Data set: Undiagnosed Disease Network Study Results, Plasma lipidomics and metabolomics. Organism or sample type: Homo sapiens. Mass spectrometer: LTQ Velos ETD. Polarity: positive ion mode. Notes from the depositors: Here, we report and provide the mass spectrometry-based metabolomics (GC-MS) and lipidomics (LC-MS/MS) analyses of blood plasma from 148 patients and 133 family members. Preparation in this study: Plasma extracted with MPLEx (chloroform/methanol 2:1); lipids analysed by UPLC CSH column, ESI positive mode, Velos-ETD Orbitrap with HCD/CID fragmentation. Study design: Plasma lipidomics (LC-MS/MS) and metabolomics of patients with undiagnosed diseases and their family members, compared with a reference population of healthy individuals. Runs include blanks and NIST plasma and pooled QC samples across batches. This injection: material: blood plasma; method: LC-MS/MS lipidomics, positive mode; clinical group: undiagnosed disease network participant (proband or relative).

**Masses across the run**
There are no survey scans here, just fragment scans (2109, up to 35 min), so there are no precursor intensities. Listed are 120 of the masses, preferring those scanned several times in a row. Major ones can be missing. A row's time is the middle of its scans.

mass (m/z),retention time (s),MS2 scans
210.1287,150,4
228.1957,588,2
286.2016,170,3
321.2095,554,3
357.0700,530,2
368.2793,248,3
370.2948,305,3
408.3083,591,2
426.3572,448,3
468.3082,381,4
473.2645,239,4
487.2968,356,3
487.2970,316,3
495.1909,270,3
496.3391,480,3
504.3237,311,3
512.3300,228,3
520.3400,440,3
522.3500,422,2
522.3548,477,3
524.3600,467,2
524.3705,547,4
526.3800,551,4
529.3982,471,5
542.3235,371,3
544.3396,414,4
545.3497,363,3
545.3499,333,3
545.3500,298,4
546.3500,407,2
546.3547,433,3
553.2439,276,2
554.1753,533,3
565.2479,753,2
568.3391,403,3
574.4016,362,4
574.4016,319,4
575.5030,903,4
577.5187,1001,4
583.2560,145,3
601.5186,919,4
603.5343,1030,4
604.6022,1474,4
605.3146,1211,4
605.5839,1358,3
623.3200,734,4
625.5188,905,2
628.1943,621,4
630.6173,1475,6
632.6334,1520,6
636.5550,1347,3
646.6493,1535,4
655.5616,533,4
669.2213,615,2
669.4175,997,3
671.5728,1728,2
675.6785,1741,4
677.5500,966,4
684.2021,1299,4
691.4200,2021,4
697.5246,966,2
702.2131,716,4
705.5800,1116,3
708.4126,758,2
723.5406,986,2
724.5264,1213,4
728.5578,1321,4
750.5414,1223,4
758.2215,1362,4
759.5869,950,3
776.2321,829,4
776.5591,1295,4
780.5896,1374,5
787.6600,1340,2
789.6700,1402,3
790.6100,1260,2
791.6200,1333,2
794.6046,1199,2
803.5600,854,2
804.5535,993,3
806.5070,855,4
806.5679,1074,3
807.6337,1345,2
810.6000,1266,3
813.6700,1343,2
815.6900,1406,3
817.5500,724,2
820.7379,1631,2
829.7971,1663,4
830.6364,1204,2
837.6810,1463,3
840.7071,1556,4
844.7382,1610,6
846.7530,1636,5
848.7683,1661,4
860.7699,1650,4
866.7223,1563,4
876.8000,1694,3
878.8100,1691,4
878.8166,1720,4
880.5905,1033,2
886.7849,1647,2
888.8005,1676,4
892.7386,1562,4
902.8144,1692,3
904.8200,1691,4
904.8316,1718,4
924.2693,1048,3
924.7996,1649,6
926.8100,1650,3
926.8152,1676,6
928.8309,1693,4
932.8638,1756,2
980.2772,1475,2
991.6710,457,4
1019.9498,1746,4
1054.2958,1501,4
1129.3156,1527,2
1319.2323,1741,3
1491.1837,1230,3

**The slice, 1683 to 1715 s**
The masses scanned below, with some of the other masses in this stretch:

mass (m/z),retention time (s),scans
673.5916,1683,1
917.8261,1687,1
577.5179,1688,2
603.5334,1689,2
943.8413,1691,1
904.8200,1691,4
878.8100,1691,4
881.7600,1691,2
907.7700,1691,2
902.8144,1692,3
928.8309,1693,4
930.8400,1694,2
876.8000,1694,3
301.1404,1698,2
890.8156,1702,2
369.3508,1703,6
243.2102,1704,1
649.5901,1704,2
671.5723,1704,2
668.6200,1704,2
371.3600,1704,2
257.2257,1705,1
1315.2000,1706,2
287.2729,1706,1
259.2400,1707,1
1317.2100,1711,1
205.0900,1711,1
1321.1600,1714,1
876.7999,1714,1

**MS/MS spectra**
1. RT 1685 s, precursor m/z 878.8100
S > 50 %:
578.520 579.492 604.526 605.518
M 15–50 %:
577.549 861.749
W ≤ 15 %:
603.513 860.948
Best ion formula, uncertain: C55H106NO6+. What was isolated is the M+2 isotope of that ion.

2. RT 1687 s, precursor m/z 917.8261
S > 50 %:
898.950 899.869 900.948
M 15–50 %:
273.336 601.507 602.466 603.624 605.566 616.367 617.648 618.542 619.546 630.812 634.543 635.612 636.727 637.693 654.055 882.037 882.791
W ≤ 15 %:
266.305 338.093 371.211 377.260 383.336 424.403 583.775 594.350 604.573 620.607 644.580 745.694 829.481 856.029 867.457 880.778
Best ion formula, uncertain: C57H109N2O6+. A better scan would help confirm this.

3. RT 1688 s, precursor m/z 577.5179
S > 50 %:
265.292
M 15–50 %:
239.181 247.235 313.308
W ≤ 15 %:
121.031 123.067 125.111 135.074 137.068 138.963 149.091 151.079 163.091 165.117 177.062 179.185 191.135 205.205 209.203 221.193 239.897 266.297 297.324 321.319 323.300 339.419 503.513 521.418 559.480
Ion formula C37H69O4+; adduct and structure open. A better scan would help confirm this. Some main peaks are unassigned, so the spectrum may be mixed.

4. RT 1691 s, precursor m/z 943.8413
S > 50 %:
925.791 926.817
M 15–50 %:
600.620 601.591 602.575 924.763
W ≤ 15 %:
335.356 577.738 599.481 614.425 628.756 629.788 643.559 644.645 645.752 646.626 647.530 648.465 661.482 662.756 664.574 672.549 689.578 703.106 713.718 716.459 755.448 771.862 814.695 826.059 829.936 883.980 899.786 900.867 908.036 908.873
Best ion formula, uncertain: C59H111N2O6+. Another ion of the same compound would help confirm this.

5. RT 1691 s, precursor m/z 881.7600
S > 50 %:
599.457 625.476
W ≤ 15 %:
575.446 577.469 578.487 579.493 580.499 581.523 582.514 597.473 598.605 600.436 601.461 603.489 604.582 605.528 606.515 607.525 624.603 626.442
Best ion formula, uncertain: C57H101O6+. A better scan would help confirm this. Some main peaks are unassigned, so the spectrum may be mixed.

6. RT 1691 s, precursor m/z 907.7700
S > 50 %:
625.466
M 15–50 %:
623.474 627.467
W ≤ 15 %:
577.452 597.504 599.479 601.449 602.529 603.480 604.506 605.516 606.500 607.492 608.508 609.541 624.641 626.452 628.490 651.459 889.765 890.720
Ion formula C57H104NaO6+; adduct and structure open. A better scan would help confirm this. Some main peaks are unassigned, so the spectrum may be mixed.

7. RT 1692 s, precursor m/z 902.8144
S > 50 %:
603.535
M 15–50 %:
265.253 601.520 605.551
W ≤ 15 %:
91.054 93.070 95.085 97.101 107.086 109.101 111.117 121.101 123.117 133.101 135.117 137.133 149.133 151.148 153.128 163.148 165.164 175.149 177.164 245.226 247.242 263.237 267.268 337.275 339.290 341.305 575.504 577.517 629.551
Lipid: TG 54:3 (C57H104O6, [M+NH4]+).
Assigned peaks:
  m/z 95.085 C7H11+
  m/z 97.101 C7H13+
  m/z 109.101 C8H13+
  m/z 121.101 C9H13+
  m/z 123.117 C9H15+
  m/z 135.117 C10H15+
  m/z 149.133 C11H17+
  m/z 247.242 C18H31+
  m/z 263.237 C18H31O+
  m/z 265.253 C18H33O+
  m/z 339.290 C21H39O3+
  m/z 601.520 C39H69O4+
  m/z 603.535 C39H71O4+
  m/z 605.551 C39H73O4+

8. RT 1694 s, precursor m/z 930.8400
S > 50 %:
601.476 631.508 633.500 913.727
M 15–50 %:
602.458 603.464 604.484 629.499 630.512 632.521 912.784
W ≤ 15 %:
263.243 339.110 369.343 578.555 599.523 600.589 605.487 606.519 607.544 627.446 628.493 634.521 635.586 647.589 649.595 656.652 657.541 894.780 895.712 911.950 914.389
Best ion formula, uncertain: C59H110NO6+. What was isolated is the M+2 isotope of that ion.

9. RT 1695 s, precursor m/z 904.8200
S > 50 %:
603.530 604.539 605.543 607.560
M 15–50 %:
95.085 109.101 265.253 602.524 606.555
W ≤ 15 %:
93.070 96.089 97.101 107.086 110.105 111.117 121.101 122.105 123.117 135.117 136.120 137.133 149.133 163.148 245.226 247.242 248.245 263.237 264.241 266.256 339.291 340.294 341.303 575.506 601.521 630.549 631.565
Best ion formula, uncertain: C57H108NO6+. What was isolated is the M+2 isotope of that ion.

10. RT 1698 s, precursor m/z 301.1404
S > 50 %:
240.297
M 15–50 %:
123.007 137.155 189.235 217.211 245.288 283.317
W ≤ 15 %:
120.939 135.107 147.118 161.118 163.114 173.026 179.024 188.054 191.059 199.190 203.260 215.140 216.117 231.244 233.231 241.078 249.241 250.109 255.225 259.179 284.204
Best ion formula, uncertain: C16H22NaO4+. A better scan would help confirm this. Some main peaks are unassigned, so the spectrum may be mixed.

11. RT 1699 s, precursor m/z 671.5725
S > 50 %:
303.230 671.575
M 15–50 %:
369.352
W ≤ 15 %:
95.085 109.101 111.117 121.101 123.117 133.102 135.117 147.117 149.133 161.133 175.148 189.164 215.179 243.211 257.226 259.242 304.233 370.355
[M+Na]+ of C45H76O2. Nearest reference: CE 18:2; the fit is partial. Class: cholesteryl ester.
Assigned peaks:
  m/z 121.101 C9H13+
  m/z 161.133 C12H17+
  m/z 259.242 C19H31+
  m/z 303.230 C18H32NaO2+
  m/z 369.352 C27H45+
  m/z 671.575 C45H76NaO2+ precursor

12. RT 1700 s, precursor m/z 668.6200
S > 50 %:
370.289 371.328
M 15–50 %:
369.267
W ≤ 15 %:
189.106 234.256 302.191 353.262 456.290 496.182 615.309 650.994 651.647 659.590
Best ion formula, uncertain: C41H82NO5+. A better scan would help confirm this. Some main peaks are unassigned, so the spectrum may be mixed.

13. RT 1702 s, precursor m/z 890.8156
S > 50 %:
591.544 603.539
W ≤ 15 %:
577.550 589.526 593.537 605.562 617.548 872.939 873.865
Best ion formula, uncertain: C56H108NO6+.

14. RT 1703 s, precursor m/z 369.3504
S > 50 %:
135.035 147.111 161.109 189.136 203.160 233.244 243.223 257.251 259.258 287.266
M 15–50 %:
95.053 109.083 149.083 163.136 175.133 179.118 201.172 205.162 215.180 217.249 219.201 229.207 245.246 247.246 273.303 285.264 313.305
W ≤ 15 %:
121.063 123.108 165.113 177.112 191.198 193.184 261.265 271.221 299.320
Ion formula C27H45+; adduct and structure open. A better scan would help confirm this. Some main peaks are unassigned, so the spectrum may be mixed.

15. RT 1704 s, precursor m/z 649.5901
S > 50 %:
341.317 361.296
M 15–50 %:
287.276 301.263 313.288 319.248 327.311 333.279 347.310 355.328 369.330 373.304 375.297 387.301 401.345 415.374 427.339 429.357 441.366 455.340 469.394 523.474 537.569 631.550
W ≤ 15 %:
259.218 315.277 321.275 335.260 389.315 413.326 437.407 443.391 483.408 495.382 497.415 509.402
Comes out with scan 11, and together they fit one molecule, C45H76O2, as [M+Na]+ there and [M+H]+ here. So this ion is probably C45H77O2+.

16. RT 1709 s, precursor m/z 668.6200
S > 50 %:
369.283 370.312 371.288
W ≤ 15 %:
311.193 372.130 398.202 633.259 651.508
Best ion formula, uncertain: C41H82NO5+. A better scan would help confirm this. Some main peaks are unassigned, so the spectrum may be mixed.

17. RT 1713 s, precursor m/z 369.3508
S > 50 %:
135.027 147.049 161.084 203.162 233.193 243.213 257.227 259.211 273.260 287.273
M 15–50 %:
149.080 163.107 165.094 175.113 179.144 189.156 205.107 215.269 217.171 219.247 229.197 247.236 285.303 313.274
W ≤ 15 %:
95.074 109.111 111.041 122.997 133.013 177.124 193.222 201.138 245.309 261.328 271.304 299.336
Ion formula C27H45+; adduct and structure open. A better scan would help confirm this. Some main peaks are unassigned, so the spectrum may be mixed.

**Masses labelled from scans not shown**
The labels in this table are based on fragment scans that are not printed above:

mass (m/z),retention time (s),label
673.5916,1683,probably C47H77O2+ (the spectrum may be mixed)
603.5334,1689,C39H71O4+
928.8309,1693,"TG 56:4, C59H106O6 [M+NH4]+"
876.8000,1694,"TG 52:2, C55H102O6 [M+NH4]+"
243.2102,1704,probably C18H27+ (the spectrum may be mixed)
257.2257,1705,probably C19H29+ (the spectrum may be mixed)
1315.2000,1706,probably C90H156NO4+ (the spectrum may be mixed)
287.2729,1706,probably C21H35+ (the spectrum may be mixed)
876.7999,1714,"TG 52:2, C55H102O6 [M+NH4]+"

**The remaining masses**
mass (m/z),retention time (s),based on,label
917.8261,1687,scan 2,tentatively C57H109N2O6+
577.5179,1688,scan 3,probably C37H69O4+ (the spectrum may be mixed)
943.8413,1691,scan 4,tentatively C59H111N2O6+
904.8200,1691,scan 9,perhaps an isotope peak of C57H108NO6+
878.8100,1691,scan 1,perhaps an isotope peak of C55H106NO6+
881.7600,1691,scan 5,tentatively C57H101O6+ (the spectrum may be mixed)
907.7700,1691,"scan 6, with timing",probably [M+Na]+ of the molecule that gives 902.8144 (TG 54:3)
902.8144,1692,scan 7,"TG 54:3, C57H104O6 [M+NH4]+"
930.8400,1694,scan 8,perhaps an isotope peak of C59H110NO6+
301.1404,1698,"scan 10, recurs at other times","tentatively C16H22NaO4+ (the spectrum may be mixed) (perhaps background, or a peak's tail)"
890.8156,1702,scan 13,tentatively C56H108NO6+
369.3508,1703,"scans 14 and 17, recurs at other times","probably C27H45+ (the spectrum may be mixed) (perhaps background, or a peak's tail)"
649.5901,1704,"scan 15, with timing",probably [M+H]+ of the molecule that gives 671.5723 (tentatively CE 18:2 or an isomer)
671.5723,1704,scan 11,"tentatively CE 18:2 or an isomer, C45H76O2 [M+Na]+"
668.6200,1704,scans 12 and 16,tentatively C41H82NO5+ (the spectrum may be mixed)
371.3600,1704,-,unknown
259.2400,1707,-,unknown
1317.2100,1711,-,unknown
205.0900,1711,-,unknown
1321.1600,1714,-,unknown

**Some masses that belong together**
- At 1692 s, 2 masses probably come from one molecule, TG 54:3 (C57H104O6): 902.8144 [M+NH4]+ and 907.7700 [M+Na]+.
- At 1704 s, 2 masses probably come from one molecule, tentatively CE 18:2 or an isomer (C45H76O2): 671.5723 [M+Na]+ and 649.5901 [M+H]+.